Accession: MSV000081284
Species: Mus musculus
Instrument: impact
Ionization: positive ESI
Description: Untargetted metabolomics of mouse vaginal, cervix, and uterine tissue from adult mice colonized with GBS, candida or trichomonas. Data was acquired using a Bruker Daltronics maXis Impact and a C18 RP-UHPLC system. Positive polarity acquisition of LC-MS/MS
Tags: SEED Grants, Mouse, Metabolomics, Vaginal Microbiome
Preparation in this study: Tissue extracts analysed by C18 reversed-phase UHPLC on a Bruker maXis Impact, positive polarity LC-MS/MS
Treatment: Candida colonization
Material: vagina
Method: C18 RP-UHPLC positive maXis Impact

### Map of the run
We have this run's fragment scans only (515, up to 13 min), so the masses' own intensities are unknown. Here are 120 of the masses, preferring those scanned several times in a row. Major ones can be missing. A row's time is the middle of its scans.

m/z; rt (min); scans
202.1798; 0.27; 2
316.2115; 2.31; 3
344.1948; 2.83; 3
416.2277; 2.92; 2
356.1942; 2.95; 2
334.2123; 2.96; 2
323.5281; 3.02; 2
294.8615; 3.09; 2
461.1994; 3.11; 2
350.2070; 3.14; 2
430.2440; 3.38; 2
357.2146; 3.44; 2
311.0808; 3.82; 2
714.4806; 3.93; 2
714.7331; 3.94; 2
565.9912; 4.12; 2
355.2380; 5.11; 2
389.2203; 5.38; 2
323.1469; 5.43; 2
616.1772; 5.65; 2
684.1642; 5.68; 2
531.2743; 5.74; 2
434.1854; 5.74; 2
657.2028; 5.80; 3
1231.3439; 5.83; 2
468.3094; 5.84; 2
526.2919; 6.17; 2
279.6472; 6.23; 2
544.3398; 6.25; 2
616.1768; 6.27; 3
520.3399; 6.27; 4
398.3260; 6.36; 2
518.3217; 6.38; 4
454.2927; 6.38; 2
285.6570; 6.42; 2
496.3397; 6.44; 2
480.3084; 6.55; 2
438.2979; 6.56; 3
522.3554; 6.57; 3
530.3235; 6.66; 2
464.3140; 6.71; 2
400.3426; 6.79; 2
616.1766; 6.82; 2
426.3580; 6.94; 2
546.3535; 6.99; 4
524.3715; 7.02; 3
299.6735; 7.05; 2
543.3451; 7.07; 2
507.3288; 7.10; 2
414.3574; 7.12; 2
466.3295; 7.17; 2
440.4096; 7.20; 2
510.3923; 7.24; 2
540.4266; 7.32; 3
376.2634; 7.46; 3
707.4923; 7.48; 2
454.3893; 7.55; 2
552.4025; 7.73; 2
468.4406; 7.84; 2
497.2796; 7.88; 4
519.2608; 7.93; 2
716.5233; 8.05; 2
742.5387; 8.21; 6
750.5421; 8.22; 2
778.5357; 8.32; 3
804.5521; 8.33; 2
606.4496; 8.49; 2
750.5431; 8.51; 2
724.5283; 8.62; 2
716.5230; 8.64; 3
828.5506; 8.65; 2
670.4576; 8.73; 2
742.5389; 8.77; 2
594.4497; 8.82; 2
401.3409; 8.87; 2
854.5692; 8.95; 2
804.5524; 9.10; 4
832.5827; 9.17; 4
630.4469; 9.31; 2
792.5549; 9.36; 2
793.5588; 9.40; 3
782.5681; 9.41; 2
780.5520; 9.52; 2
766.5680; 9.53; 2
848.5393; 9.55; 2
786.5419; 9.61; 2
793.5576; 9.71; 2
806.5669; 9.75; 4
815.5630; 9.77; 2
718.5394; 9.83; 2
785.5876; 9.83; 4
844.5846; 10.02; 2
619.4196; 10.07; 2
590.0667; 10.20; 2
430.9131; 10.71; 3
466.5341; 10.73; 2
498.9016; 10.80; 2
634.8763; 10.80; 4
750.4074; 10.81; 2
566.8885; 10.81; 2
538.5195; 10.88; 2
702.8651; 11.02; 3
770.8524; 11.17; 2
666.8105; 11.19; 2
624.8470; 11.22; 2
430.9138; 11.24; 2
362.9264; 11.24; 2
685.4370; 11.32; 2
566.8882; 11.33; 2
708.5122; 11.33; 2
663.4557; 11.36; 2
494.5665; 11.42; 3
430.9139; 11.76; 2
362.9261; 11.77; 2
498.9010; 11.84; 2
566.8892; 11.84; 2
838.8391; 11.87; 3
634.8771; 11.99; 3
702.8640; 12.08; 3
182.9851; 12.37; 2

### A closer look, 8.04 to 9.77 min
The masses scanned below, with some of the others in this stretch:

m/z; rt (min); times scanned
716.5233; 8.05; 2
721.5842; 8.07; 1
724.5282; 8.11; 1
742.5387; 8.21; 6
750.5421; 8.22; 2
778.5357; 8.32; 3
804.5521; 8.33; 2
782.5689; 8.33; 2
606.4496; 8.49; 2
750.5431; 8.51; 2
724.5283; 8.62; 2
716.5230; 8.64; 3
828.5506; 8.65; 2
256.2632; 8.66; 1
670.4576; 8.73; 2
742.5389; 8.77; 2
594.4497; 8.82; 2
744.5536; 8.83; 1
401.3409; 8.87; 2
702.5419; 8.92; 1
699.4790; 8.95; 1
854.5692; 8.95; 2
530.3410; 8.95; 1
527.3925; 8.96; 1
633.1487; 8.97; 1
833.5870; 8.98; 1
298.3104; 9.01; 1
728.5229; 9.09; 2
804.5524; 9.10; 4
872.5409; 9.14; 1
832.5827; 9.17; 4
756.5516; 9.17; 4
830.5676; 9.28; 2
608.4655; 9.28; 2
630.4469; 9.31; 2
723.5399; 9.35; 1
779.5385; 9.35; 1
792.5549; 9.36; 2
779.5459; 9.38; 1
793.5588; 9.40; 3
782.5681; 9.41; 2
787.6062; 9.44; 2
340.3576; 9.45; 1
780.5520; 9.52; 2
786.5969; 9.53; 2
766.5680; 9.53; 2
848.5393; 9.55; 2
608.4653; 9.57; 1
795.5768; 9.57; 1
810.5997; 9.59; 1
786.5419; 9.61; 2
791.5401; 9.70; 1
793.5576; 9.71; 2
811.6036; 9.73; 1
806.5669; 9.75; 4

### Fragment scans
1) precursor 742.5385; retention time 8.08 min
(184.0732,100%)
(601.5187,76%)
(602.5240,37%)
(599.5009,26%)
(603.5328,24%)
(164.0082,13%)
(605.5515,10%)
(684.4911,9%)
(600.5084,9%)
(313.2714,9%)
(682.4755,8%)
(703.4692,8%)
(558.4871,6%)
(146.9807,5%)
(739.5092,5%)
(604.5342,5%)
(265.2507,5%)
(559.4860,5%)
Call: Composition C41H77NO8P+; not identified further. Likely class: Glycerophospholipids.
Peak assignments:
  m/z 558.4871 C36H64NO3+ loss of C5H13O5P
  m/z 599.5009 C39H67O4+
  m/z 600.5084 C35H71NO4P+ loss of C6H6O4
  m/z 601.5187 C39H69O4+ loss of C2H8NO4P
  m/z 603.5328 C39H71O4+ loss of C2H6NO4P
  m/z 605.5515 C39H73O4+ loss of C2H4NO4P

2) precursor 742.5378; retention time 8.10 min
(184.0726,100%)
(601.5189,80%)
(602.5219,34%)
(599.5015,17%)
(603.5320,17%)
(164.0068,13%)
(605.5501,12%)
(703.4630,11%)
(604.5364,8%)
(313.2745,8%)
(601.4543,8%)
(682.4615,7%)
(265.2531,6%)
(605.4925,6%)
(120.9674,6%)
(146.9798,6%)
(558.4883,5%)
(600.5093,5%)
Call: Composition C41H77NO8P+; not identified further. Likely class: Glycerophospholipids.
Peak assignments:
  m/z 120.9674 C2H2O4P+
  m/z 265.2531 C18H33O+
  m/z 313.2745 C19H37O3+
  m/z 558.4883 C36H64NO3+ loss of C5H13O5P
  m/z 599.5015 C39H67O4+
  m/z 600.5093 C35H71NO4P+ loss of C6H6O4
  m/z 601.5189 C39H69O4+ loss of C2H8NO4P
  m/z 603.5320 C39H71O4+ loss of C2H6NO4P
  m/z 605.5501 C39H73O4+ loss of C2H4NO4P

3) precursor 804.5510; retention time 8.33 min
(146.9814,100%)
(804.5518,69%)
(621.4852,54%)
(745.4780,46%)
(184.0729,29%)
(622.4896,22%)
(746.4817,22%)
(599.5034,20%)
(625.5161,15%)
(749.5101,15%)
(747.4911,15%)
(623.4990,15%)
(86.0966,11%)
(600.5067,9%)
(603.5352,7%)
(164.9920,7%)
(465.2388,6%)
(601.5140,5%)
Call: A weak lead: PC 36:4, C44H80NO8P, [M+Na]+.
Peak assignments:
  m/z 86.0966 C5H12N+
  m/z 146.9814 C2H5NaO4P+
  m/z 164.9920 C2H7NaO5P+
  m/z 599.5034 C39H67O4+
  m/z 601.5140 C37H70NaO4+
  m/z 603.5352 C39H71O4+
  m/z 745.4780 C41H71NaO8P+ loss of C3H9N
  m/z 747.4911 C41H73NaO8P+ loss of C3H7N
  m/z 804.5518 C44H80NNaO8P+ (precursor)

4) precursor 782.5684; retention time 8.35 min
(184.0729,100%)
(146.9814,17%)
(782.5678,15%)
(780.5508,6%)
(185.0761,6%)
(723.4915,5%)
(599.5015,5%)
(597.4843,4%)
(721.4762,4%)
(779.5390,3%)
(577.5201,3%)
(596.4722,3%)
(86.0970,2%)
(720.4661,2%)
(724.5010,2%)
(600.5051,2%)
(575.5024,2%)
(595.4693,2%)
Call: Comes out with scan 3, and the two masses fit one molecule, C44H80NO8P, as [M+Na]+ there and [M+H]+ here. The ion is then C44H81NO8P+.
Peak assignments:
  m/z 599.5015 C39H67O4+ loss of C5H14NO4P
  m/z 723.4915 C41H72O8P+ loss of C3H9N
  m/z 782.5678 C44H81NO8P+ (precursor)

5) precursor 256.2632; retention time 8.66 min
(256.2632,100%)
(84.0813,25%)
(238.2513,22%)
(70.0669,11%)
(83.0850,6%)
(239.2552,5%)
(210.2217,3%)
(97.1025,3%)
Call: Composition C16H34NO+; not identified further. This scan alone may not settle the call.

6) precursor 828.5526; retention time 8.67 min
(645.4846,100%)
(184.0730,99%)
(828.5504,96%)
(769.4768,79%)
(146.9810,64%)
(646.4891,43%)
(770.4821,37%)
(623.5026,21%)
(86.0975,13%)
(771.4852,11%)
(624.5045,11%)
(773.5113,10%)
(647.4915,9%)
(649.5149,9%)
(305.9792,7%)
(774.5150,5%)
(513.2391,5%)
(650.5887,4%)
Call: Best ion formula, uncertain: C46H80NNaO8P+. Likely class: Glycerophospholipids.
Peak assignments:
  m/z 146.9810 C2H5NaO4P+
  m/z 513.2391 C27H39NaO6P+
  m/z 769.4768 C43H71NaO8P+ loss of C3H9N
  m/z 828.5504 C46H80NNaO8P+ (precursor)

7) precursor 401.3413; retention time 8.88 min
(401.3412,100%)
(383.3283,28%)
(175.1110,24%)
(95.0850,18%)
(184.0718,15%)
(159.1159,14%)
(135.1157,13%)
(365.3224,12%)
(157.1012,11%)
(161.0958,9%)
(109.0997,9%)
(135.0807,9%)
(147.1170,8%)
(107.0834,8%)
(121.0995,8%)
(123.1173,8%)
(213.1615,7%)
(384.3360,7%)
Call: Fragments with one fitting formula: 159.1159 C12H15+, 157.1012 C12H13+, 147.1170 C11H15+, 135.0807 C9H11O+, 123.1173 C9H15+, 95.0850 C7H11+. Formula: undetermined. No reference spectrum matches.

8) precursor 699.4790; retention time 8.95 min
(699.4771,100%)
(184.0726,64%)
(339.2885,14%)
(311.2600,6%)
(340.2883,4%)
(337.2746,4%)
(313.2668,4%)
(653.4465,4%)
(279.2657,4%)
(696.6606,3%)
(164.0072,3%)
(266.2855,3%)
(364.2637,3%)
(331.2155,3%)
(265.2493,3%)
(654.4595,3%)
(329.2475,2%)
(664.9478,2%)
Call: A weak lead: PC 30:4, C38H68NO8P, [M+H]+. The selected precursor is its M+1 isotope peak.

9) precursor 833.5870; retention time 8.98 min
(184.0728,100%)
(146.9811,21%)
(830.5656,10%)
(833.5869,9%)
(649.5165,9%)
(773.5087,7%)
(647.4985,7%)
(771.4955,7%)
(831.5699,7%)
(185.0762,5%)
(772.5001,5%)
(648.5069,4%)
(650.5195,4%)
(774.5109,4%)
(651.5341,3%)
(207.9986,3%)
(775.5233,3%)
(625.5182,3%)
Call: Likely the lipid PC 40:7 (C48H82NO8P, [M+H]+). The selected precursor is its M+1 isotope peak.

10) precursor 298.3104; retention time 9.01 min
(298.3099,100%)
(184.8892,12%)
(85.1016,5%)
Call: Best ion formula, uncertain: C19H40NO+.

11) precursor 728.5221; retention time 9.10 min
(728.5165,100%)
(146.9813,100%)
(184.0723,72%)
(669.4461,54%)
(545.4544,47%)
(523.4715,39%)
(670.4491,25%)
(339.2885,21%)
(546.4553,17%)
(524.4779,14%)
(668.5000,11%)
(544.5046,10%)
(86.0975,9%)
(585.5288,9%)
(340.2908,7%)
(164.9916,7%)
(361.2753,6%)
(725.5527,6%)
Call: C38H76NNaO8P+; most likely C38H76NO8P as [M+Na]+. No structure assigned. Likely class: Glycerophospholipids.
Peak assignments:
  m/z 146.9813 C2H5NaO4P+
  m/z 164.9916 C2H7NaO5P+
  m/z 339.2885 C21H39O3+
  m/z 544.5046 C34H67NNaO2+ loss of C4H9O6P
  m/z 669.4461 C35H67NaO8P+ loss of C3H9N
  m/z 728.5165 C38H76NNaO8P+ (precursor)

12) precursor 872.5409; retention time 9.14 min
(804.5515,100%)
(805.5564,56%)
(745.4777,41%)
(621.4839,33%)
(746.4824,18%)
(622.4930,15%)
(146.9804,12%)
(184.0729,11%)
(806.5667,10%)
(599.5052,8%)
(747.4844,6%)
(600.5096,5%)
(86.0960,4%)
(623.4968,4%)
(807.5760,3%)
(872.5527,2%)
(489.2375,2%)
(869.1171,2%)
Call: Best ion formula, uncertain: C47H80NNaO10P+. This ion alone may not settle the call.
Peak assignments:
  m/z 146.9804 C3HNO6+•
  m/z 805.5564 C46H80NO8P+•

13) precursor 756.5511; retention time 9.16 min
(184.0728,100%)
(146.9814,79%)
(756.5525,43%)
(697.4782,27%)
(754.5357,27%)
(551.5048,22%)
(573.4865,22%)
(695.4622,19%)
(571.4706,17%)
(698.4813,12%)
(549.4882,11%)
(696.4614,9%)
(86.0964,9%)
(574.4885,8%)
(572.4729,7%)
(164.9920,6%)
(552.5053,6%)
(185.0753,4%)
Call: C42H79NO8P+; most likely C42H78NO8P as [M+H]+. No structure assigned. Likely class: Glycerophospholipids.
Peak assignments:
  m/z 86.0964 C5H12N+
  m/z 549.4882 C35H65O4+
  m/z 571.4706 C37H63O4+
  m/z 573.4865 C37H65O4+ loss of C5H14NO4P
  m/z 697.4782 C39H70O8P+ loss of C3H9N
  m/z 756.5525 C42H79NO8P+ (precursor)

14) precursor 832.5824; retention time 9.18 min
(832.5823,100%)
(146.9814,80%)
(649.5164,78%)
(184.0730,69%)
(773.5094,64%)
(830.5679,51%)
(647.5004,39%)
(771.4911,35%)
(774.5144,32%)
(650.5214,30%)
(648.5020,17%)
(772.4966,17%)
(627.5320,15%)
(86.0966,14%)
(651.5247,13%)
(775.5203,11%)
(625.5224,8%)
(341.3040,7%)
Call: Best ion formula, uncertain: C46H84NNaO8P+. Likely class: Glycerophospholipids.
Peak assignments:
  m/z 86.0966 C5H12N+
  m/z 146.9814 C2H5NaO4P+
  m/z 341.3040 C21H41O3+
  m/z 773.5094 C43H75NaO8P+ loss of C3H9N
  m/z 774.5144 C43H76NaO8P+•
  m/z 832.5823 C46H84NNaO8P+ (precursor)

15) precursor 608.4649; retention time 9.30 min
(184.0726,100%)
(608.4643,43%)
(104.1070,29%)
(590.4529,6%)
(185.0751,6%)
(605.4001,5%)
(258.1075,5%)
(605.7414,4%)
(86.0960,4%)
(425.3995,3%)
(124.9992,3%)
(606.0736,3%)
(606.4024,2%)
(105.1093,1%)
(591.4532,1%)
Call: Fragments are those of a lysophosphatidylcholine. Mass fits LPC 24:0, C32H66NO7P, as [M+H]+. Branching and the place of the chain on the backbone are not determined.
Peak assignments:
  m/z 104.1070 C5H14NO+
  m/z 590.4529 C32H65NO6P+ loss of H2O
  m/z 608.4643 C32H67NO7P+ (precursor)

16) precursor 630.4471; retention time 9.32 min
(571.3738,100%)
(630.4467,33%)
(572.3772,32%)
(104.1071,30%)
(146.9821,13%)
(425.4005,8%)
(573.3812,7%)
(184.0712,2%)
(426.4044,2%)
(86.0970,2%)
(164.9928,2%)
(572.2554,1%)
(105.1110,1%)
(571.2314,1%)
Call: Elutes with scan 15, and the two masses fit one molecule, C32H66NO7P, as [M+H]+ there and [M+Na]+ here. Likely the lipid LPC 24:0 (C32H66NO7P, [M+Na]+).
Peak assignments:
  m/z 104.1071 C5H14NO+
  m/z 146.9821 C2H5NaO4P+
  m/z 571.3738 C29H57NaO7P+ loss of C3H9N
  m/z 630.4467 C32H66NNaO7P+ (precursor)

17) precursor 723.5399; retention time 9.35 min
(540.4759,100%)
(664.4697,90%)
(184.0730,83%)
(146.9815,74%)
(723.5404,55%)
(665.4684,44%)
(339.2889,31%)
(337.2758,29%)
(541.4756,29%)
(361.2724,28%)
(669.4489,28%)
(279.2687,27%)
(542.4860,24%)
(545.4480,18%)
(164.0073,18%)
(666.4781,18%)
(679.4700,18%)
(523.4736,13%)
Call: C39H77N2NaO6P+; most likely C39H77N2O6P as [M+Na]+. No structure assigned. Likely class: Sphingolipids. This scan alone may not settle the call.
Peak assignments:
  m/z 146.9815 C2H5NaO4P+
  m/z 164.0073 C2H8NNaO4P+
  m/z 279.2687 C19H35O+
  m/z 664.4697 C36H68NNaO6P+ loss of C3H9N
  m/z 723.5404 C39H77N2NaO6P+ (precursor)

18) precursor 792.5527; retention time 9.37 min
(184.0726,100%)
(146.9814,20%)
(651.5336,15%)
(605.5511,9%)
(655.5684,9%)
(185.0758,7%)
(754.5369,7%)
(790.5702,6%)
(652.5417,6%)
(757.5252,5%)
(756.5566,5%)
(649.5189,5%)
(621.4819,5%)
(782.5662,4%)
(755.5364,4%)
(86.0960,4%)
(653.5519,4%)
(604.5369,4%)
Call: Best ion formula, uncertain: C45H79NO8P+. Likely class: Glycerophospholipids.
Peak assignments:
  m/z 86.0960 C5H12N+
  m/z 605.5511 C39H73O4+ loss of C6H6NO4P
  m/z 621.4819 C34H70O7P+ loss of C11H9NO
  m/z 651.5336 C43H71O4+ loss of C2H8NO4P
  m/z 652.5417 C39H75NO4P+ loss of C6H4O4
  m/z 653.5519 C43H73O4+ loss of C2H6NO4P
  m/z 655.5684 C43H75O4+ loss of C2H4NO4P
  m/z 754.5369 C42H77NO8P+ loss of C3H2

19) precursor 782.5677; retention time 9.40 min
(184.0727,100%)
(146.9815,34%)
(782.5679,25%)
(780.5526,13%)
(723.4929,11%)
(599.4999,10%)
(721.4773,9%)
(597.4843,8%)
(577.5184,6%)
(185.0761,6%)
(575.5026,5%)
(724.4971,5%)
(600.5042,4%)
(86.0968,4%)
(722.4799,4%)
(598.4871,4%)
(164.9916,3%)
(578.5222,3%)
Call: Best ion formula, uncertain: C44H81NO8P+. Likely class: Glycerophospholipids.
Peak assignments:
  m/z 86.0968 C5H12N+
  m/z 575.5026 C37H67O4+
  m/z 577.5184 C37H69O4+
  m/z 599.4999 C39H67O4+ loss of C5H14NO4P
  m/z 723.4929 C41H72O8P+ loss of C3H9N
  m/z 782.5679 C44H81NO8P+ (precursor)

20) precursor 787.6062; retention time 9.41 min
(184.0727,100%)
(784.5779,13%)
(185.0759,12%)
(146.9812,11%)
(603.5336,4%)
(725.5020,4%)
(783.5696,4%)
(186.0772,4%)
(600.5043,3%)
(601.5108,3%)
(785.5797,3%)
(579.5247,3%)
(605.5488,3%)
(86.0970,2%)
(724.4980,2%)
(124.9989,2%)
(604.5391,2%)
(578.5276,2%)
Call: Composition C44H85NO8P+; not identified further. Likely class: Glycerophospholipids. The selected precursor is its M+1 isotope peak.

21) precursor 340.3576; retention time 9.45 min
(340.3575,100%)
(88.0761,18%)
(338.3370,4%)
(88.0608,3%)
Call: C22H46NO+; most likely C22H45NO as [M+H]+. No structure assigned.
Possible structures for C22H45NO [M+H]+ (probability):
  4-octadecylmorpholine, CCCCCCCCCCCCCCCCCCN1CCOCC1, p=0.11
  N-octadecylbutanamide, CCCCCCCCCCCCCCCCCCNC(=O)CCC, p=0.04
  Docosanamide, CCCCCCCCCCCCCCCCCCCCCC(N)=O, p=0.04
  other, p=0.81
Peak assignments:
  m/z 88.0761 C4H10NO+
  m/z 340.3575 C22H46NO+ (precursor)

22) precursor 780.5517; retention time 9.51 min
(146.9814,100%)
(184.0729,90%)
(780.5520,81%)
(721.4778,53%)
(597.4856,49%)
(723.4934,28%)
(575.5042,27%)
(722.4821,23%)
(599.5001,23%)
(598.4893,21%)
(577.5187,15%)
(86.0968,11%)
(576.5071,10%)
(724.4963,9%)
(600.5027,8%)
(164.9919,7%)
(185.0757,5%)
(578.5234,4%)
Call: A weak lead: PC 34:2, C42H80NO8P, [M+Na]+.
Peak assignments:
  m/z 86.0968 C5H12N+
  m/z 146.9814 C2H5NaO4P+
  m/z 164.9919 C2H7NaO5P+
  m/z 575.5042 C37H67O4+
  m/z 721.4778 C39H71NaO8P+ loss of C3H9N
  m/z 723.4934 C39H73NaO8P+ loss of C3H7N
  m/z 780.5520 C42H80NNaO8P+ (precursor)

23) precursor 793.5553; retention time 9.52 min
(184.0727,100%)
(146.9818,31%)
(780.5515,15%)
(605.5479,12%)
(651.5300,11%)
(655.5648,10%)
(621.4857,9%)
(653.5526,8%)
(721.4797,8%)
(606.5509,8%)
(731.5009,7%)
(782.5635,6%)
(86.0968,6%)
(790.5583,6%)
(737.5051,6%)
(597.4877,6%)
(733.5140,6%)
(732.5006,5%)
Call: Best ion formula, uncertain: C45H79NO8P+.

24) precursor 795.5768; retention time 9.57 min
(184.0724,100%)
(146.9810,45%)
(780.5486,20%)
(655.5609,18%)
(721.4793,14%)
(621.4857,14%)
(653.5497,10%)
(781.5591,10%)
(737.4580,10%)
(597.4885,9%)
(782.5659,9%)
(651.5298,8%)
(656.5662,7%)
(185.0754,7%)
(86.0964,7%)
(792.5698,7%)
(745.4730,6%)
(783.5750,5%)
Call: Best ion formula, uncertain: C45H81NO8P+.

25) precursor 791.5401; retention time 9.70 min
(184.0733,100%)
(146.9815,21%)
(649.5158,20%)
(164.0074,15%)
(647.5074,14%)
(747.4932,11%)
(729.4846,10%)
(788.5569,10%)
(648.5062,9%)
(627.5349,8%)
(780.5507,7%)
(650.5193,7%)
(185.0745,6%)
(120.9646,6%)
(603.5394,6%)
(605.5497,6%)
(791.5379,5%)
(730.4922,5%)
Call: Best ion formula, uncertain: C45H77NO8P+. Likely class: Glycerophospholipids. The selected precursor is its M+1 isotope peak.

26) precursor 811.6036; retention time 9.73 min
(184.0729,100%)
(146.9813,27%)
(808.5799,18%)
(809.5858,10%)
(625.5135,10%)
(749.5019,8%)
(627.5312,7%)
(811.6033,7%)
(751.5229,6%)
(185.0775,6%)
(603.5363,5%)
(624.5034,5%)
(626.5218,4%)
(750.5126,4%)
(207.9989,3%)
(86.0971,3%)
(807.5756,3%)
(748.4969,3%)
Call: Likely the lipid PC 38:4 (C46H84NO8P, [M+H]+). The selected precursor is its M+1 isotope peak.

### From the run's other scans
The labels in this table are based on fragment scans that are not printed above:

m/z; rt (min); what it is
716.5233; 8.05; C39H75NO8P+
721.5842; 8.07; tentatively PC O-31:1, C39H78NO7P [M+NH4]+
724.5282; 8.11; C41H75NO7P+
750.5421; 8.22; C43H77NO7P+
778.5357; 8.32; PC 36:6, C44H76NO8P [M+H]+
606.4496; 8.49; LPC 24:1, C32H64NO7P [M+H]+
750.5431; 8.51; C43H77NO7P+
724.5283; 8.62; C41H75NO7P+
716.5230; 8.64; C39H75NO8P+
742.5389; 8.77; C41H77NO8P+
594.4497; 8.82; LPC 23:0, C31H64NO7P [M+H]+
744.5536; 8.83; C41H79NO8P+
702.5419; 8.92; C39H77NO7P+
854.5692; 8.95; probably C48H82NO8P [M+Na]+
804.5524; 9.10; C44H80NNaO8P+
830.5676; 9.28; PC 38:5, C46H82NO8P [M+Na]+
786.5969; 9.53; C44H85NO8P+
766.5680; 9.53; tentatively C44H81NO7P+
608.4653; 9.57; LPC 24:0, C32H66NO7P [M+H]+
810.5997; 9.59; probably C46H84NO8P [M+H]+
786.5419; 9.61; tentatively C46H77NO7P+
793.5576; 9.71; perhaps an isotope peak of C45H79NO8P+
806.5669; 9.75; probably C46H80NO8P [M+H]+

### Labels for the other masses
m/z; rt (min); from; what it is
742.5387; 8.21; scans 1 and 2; C41H77NO8P+
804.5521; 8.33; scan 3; tentatively PC 36:4, C44H80NO8P [M+Na]+
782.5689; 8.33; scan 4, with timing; probably [M+H]+ of the molecule that gives 804.5521 (tentatively PC 36:4)
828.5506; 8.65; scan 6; tentatively C46H80NNaO8P+
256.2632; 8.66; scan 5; probably C16H34NO+
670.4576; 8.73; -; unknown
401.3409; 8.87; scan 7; unknown
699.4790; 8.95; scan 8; perhaps an isotope peak of C38H69NO8P+
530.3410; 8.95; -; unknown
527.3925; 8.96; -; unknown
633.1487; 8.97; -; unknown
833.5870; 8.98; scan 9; perhaps an isotope peak of C48H83NO8P+
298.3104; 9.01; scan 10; tentatively C19H40NO+
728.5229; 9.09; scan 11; probably C38H76NO8P [M+Na]+
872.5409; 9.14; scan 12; tentatively C47H80NNaO10P+
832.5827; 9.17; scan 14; tentatively C46H84NNaO8P+
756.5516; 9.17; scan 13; probably C42H78NO8P [M+H]+
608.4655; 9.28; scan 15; LPC 24:0, C32H66NO7P [M+H]+
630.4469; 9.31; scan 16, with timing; probably [M+Na]+ of the molecule that gives 608.4655 (LPC 24:0)
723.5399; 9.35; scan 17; probably C39H77N2O6P [M+Na]+
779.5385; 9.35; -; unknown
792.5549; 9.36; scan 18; tentatively C45H79NO8P+
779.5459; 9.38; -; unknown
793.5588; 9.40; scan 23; perhaps an isotope peak of C45H79NO8P+
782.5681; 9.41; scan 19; tentatively C44H81NO8P+
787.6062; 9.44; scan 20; perhaps an isotope peak of C44H85NO8P+
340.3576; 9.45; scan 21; probably C22H45NO [M+H]+
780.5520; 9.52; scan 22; tentatively PC 34:2, C42H80NO8P [M+Na]+
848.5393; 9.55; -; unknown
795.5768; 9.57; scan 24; perhaps an isotope peak of C45H81NO8P+
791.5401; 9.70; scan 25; perhaps an isotope peak of C45H77NO8P+
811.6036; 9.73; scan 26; perhaps an isotope peak of C46H85NO8P+

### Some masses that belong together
- At 8.33 min, 2 masses probably come from one molecule, tentatively PC 36:4 (C44H80NO8P): 804.5521 [M+Na]+ and 782.5689 [M+H]+.
- At 9.28 min, 2 masses probably come from one molecule, LPC 24:0 (C32H66NO7P): 608.4655 [M+H]+ and 630.4469 [M+Na]+.